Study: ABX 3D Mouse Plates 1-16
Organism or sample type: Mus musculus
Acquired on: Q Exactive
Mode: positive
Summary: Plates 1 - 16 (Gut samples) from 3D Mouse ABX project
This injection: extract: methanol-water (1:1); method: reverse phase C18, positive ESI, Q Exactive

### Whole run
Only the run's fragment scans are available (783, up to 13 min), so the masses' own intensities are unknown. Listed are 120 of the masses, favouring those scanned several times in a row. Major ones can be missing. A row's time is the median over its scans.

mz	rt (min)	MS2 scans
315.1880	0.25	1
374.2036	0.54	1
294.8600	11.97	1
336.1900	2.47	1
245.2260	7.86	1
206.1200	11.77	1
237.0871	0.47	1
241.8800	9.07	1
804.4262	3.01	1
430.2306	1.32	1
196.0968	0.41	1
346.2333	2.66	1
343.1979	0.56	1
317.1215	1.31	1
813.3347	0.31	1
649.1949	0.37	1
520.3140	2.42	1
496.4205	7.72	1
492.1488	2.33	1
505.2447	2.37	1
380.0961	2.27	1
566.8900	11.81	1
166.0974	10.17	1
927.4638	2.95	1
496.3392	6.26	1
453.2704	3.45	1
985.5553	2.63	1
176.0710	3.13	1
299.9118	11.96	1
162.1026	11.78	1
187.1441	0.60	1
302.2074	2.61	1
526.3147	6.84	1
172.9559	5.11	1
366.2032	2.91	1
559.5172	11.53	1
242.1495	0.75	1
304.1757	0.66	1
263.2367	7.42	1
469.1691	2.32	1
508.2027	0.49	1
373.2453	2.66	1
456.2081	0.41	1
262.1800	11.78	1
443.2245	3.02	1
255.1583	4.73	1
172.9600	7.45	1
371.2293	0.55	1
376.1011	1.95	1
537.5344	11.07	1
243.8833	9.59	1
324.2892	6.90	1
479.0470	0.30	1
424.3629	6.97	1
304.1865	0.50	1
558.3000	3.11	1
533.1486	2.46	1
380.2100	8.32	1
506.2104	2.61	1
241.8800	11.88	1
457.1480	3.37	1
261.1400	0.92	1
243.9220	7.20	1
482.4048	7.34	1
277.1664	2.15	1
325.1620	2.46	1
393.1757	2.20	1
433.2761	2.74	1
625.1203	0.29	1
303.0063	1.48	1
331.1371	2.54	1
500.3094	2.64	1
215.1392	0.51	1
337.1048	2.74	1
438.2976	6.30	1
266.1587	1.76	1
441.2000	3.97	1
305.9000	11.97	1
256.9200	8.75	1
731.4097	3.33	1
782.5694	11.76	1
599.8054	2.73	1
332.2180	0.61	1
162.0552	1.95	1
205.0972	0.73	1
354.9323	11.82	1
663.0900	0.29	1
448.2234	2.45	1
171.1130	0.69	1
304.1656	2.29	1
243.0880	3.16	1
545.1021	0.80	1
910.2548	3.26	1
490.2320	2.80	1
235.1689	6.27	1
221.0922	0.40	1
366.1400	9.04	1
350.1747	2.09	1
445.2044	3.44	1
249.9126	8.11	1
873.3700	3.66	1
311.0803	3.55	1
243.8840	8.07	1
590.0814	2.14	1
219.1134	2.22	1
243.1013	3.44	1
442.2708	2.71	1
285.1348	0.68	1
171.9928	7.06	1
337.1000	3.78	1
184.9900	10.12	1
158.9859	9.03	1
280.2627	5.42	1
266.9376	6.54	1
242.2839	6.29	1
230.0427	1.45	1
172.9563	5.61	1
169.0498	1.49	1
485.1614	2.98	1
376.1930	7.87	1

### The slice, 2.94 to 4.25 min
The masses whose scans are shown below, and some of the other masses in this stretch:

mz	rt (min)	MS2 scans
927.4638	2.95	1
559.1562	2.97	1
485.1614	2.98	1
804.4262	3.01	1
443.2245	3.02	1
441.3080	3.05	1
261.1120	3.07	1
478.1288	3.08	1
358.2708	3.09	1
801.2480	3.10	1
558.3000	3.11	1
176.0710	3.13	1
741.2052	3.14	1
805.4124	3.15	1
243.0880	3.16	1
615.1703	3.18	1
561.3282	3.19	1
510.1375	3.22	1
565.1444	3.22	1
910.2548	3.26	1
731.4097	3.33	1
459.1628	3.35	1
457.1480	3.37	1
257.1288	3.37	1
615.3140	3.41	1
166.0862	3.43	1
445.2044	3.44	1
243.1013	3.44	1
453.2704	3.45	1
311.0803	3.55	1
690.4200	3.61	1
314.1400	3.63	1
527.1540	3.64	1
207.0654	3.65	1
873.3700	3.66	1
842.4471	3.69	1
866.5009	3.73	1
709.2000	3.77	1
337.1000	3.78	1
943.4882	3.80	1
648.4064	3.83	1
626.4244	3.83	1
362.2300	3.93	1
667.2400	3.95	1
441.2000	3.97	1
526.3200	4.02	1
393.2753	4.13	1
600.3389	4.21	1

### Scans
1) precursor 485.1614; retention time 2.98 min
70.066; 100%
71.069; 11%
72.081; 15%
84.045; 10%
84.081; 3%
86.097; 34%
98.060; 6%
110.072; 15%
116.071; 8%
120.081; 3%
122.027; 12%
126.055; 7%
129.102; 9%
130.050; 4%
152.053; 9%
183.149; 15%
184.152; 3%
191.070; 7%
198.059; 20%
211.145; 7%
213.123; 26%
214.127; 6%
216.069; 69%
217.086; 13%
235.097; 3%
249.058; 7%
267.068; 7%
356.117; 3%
By mass alone: 129.102 C6H13N2O+, 126.055 C6H8NO2+, 116.071 C5H10NO2+, 98.060 C5H8NO+, 86.097 C5H12N+, 84.045 C4H6NO+, 72.081 C4H10N+, 70.066 C4H8N+. Possible markers: 86.097 (leucine or isoleucine immonium), 70.066 (proline immonium).

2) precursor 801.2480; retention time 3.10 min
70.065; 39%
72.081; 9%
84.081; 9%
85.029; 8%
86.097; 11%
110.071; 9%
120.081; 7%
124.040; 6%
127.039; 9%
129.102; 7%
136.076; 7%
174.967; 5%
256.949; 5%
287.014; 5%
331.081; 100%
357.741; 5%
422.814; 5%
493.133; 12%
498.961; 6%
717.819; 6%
By mass alone: 136.076 C8H10NO+, 124.040 C6H6NO2+, 120.081 C8H10N+, 86.097 C5H12N+, 85.029 C4H5O2+, 84.081 C5H10N+, 72.081 C4H10N+, 70.065 C4H8N+. Possible markers: 70.065 (proline immonium).

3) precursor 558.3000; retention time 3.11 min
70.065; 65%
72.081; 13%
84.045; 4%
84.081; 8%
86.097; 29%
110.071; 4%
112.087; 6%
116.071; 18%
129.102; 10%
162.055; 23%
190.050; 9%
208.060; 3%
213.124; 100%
Candidate ion formulas, none certain: C30H44N3O5S+ 0.10. By mass alone: 129.102 C6H13N2O+, 116.071 C5H10NO2+, 86.097 C5H12N+, 84.081 C5H10N+, 72.081 C4H10N+, 70.065 C4H8N+. Possible markers: 86.097 (leucine or isoleucine immonium), 70.065 (proline immonium).

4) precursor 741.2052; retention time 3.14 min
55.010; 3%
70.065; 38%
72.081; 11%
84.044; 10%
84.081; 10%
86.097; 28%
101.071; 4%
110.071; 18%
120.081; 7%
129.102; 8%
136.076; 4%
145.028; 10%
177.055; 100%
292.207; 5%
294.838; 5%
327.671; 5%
By mass alone: 120.081 C8H10N+, 86.097 C5H12N+, 84.081 C5H10N+, 84.044 C4H6NO+, 72.081 C4H10N+, 70.065 C4H8N+. Possible markers: 86.097 (leucine or isoleucine immonium), 70.065 (proline immonium).

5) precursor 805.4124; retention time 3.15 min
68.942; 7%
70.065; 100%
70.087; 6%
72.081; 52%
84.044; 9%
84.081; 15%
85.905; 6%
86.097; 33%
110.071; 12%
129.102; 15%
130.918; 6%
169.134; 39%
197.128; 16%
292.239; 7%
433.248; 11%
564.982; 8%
By mass alone: 110.071 C5H8N3+, 86.097 C5H12N+, 84.081 C5H10N+, 84.044 C4H6NO+, 72.081 C4H10N+, 70.065 C4H8N+. Possible markers: 86.097 (leucine or isoleucine immonium), 84.081 (lysine or pipecolate immonium), 70.065 (proline immonium).

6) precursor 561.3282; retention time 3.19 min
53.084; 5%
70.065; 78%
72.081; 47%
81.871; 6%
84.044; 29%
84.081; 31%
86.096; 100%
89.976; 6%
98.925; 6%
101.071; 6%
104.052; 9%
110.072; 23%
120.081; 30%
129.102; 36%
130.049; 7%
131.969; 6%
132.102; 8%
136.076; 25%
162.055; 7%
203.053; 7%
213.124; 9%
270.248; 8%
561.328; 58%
Candidate ion formulas, none certain: C29H45N4O7+ 0.09. By mass alone: 136.076 C8H10NO+, 130.049 C5H8NO3+, 129.102 C6H13N2O+, 120.081 C8H10N+, 101.071 C4H9N2O+, 86.096 C5H12N+, 84.081 C5H10N+, 84.044 C4H6NO+, 72.081 C4H10N+, 70.065 C4H8N+. Possible markers: 136.076 (tyrosine immonium), 120.081 (phenylalanine immonium), 86.096 (leucine or isoleucine immonium).

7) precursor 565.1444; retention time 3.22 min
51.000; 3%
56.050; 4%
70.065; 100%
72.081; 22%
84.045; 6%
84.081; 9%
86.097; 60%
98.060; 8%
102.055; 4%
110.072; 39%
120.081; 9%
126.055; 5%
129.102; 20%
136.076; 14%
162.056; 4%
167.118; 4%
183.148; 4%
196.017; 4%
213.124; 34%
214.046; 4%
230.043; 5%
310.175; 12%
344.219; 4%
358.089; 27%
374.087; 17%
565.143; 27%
By mass alone: 129.102 C6H13N2O+, 120.081 C8H10N+, 98.060 C5H8NO+, 86.097 C5H12N+, 84.081 C5H10N+, 84.045 C4H6NO+, 72.081 C4H10N+, 70.065 C4H8N+. Possible markers: 86.097 (leucine or isoleucine immonium), 70.065 (proline immonium).

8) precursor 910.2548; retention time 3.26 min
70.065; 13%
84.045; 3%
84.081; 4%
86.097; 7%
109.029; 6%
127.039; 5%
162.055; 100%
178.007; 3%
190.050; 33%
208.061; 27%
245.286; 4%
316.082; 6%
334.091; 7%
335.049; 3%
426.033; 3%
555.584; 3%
By mass alone: 109.029 C6H5O2+, 86.097 C5H12N+, 70.065 C4H8N+.

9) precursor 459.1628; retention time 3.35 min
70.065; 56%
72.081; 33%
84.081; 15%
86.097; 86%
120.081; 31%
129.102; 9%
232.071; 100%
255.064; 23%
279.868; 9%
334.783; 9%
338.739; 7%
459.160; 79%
By mass alone: 120.081 C8H10N+, 86.097 C5H12N+, 84.081 C5H10N+, 72.081 C4H10N+, 70.065 C4H8N+. Possible markers: 120.081 (phenylalanine immonium), 86.097 (leucine or isoleucine immonium), 84.081 (lysine or pipecolate immonium).

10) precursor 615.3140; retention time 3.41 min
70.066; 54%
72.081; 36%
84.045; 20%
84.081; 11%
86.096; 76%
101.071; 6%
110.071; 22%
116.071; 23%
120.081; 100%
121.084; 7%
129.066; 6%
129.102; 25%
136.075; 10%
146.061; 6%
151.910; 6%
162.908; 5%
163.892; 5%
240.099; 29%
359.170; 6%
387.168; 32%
Ion formula probably C33H44N4NaO6+. This spectrum alone may not be enough to confirm it.
Candidates for C33H44N4O6 [M+Na]+, with the chance of each: Urobilinogen, CCC1=C(C)C(Cc2[nH]c(Cc3[nH]c(CC4NC(=O)C(C)=C4CC)c(C)c3CCC(=O)O)c(CCC(=O)O)c2C)NC1=O (0.30); CCC1=C(C)C(Cc2[nH]c(Cc3[nH]c(CC4NC(=O)C(CC)=C4C)c(C)c3CCC(=O)O)c(CCC(=O)O)c2C)NC1=O (0.05); other (0.65)
Assigned peaks: 70.066 = C4H8N+; 72.081 = C4H10N+; 84.045 = C4H6NO+; 84.081 = C5H10N+; 86.096 = C5H12N+; 101.071 = C4H9N2O+; 110.071 = C5H8N3+; 116.071 = C5H10NO2+; 120.081 = C8H10N+; 129.066 = C5H9N2O2+; 129.102 = C6H13N2O+; 136.075 = C8H10NO+; 146.061 = C9H8NO+

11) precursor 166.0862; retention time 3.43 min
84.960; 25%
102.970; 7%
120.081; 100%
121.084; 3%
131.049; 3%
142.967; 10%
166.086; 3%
Ion formula probably C9H12NO2+. Possibly formed in the source.
Assigned peaks: 120.081 = C8H10N+ loss of CH2O2; 166.086 = C9H12NO2+ precursor

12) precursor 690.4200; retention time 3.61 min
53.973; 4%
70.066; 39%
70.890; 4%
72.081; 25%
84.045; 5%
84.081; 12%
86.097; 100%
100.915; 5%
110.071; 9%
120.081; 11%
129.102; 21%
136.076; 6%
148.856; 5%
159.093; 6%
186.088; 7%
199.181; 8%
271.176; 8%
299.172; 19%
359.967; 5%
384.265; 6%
Ion formula probably C32H57N7NaO8+. This ion alone may not settle the call.
Assigned peaks: 70.066 = C4H8N+; 72.081 = C4H10N+; 84.045 = C4H6NO+; 84.081 = C5H10N+; 86.097 = C5H12N+; 110.071 = C5H8N3+; 120.081 = C8H10N+; 129.102 = C6H13N2O+; 136.076 = C8H10NO+; 186.088 = C7H12N3O3+; 199.181 = C11H23N2O+; 271.176 = C12H23N4O3+

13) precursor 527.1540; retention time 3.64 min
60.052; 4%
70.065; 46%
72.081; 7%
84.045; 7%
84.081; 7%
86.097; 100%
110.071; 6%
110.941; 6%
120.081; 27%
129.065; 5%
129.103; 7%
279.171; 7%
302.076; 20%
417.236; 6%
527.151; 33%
By mass alone: 129.103 C6H13N2O+, 129.065 C5H9N2O2+, 120.081 C8H10N+, 86.097 C5H12N+, 84.081 C5H10N+, 84.045 C4H6NO+, 72.081 C4H10N+, 70.065 C4H8N+. Possible markers: 120.081 (phenylalanine immonium), 86.097 (leucine or isoleucine immonium), 70.065 (proline immonium).

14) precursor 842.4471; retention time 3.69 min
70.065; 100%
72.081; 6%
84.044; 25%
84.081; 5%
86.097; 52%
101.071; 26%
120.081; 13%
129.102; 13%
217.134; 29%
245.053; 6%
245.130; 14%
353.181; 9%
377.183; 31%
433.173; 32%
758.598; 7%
By mass alone: 120.081 C8H10N+, 101.071 C4H9N2O+, 86.097 C5H12N+, 84.081 C5H10N+, 84.044 C4H6NO+, 72.081 C4H10N+, 70.065 C4H8N+. Possible markers: 86.097 (leucine or isoleucine immonium), 84.044 (glutamate or glutamine fragment), 70.065 (proline immonium).

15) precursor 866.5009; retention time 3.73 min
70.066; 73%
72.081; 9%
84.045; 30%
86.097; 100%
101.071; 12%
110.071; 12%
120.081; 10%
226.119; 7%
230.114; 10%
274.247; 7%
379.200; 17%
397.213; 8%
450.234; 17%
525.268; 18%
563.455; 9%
By mass alone: 120.081 C8H10N+, 101.071 C4H9N2O+, 86.097 C5H12N+, 84.045 C4H6NO+, 72.081 C4H10N+, 70.066 C4H8N+. Possible markers: 86.097 (leucine or isoleucine immonium), 84.045 (glutamate or glutamine fragment), 70.066 (proline immonium).

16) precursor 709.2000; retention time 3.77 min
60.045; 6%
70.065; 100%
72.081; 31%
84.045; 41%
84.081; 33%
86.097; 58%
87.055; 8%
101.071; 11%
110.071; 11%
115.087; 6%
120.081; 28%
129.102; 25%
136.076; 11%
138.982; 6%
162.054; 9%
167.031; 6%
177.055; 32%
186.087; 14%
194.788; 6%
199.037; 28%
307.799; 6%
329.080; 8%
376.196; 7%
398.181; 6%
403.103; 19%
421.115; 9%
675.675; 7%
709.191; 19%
Candidate ion formulas, none certain: C21H37N6O21+ 0.13. By mass alone: 136.076 C8H10NO+, 120.081 C8H10N+, 115.087 C5H11N2O+, 101.071 C4H9N2O+, 87.055 C3H7N2O+, 86.097 C5H12N+, 84.081 C5H10N+, 84.045 C4H6NO+, 72.081 C4H10N+, 70.065 C4H8N+, 60.045 C2H6NO+. Possible markers: 120.081 (phenylalanine immonium), 86.097 (leucine or isoleucine immonium), 84.081 (lysine or pipecolate immonium).

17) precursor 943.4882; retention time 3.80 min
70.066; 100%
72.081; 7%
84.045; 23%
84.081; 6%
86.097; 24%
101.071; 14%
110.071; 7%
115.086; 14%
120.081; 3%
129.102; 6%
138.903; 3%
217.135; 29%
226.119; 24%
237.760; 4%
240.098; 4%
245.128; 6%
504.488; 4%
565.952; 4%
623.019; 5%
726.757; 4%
By mass alone: 115.086 C5H11N2O+, 110.071 C5H8N3+, 101.071 C4H9N2O+, 86.097 C5H12N+, 84.081 C5H10N+, 84.045 C4H6NO+, 72.081 C4H10N+, 70.066 C4H8N+. Possible markers: 86.097 (leucine or isoleucine immonium), 84.045 (glutamate or glutamine fragment), 70.066 (proline immonium).

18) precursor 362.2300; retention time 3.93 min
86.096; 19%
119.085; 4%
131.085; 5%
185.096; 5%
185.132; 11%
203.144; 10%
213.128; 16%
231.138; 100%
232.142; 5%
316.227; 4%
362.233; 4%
Ion formula probably C21H32NO4+.
Assigned peaks: 86.096 = C5H12N+; 131.085 = C10H11+; 185.096 = C13H13O+; 185.132 = C14H17+; 203.144 = C14H19O+; 213.128 = C15H17O+; 231.138 = C15H19O2+; 316.227 = C20H30NO2+ loss of CH2O2; 362.233 = C21H32NO4+ precursor

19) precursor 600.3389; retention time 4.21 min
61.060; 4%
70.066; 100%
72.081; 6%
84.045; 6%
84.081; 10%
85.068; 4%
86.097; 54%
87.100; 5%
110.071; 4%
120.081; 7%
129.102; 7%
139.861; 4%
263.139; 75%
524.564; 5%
Ion formula probably C31H46N5O7+.
Assigned peaks: 70.066 = C4H8N+; 72.081 = C4H10N+; 84.045 = C4H6NO+; 84.081 = C5H10N+; 86.097 = C5H12N+; 110.071 = C5H8N3+; 120.081 = C8H10N+; 129.102 = C6H13N2O+; 263.139 = C14H19N2O3+

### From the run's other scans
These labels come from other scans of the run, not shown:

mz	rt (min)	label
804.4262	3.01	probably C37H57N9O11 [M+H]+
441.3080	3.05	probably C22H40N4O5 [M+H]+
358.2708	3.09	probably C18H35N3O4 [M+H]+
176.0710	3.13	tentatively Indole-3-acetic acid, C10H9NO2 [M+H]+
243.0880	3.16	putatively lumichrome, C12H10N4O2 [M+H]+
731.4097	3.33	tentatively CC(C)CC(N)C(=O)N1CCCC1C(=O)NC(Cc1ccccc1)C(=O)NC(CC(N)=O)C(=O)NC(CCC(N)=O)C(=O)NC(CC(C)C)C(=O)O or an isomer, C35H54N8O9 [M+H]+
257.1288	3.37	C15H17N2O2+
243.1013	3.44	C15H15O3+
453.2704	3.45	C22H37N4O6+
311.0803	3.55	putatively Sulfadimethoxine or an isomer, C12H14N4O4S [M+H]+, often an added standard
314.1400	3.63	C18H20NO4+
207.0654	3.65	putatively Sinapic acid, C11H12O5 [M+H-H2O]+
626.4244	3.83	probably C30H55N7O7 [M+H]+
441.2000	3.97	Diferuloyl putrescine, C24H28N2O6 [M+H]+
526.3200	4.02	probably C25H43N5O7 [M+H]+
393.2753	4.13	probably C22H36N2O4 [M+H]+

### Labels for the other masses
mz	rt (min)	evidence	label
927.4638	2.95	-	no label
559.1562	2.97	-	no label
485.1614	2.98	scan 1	no label
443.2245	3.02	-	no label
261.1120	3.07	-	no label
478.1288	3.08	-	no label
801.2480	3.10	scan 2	no label
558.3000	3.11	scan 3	no label
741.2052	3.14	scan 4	no label
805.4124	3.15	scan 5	no label
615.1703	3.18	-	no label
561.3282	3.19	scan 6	no label
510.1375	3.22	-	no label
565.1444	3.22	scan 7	no label
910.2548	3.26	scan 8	no label
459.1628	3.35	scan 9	no label
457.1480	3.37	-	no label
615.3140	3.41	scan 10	tentatively C33H44N4NaO6+
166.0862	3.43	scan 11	tentatively C9H12NO2+
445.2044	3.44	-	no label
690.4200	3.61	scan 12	tentatively C32H57N7NaO8+
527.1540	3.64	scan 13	no label
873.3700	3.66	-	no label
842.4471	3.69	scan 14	no label
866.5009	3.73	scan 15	no label
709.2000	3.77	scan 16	no label
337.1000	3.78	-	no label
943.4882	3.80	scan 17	no label
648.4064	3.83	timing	probably [M+Na]+ of the molecule that gives 626.4244 (C30H55N7O7)
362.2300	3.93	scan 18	tentatively C21H32NO4+
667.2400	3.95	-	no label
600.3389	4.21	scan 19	tentatively C31H46N5O7+

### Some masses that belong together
- At 3.83 min, 2 masses probably come from one molecule, C30H55N7O7: 626.4244 [M+H]+ and 648.4064 [M+Na]+.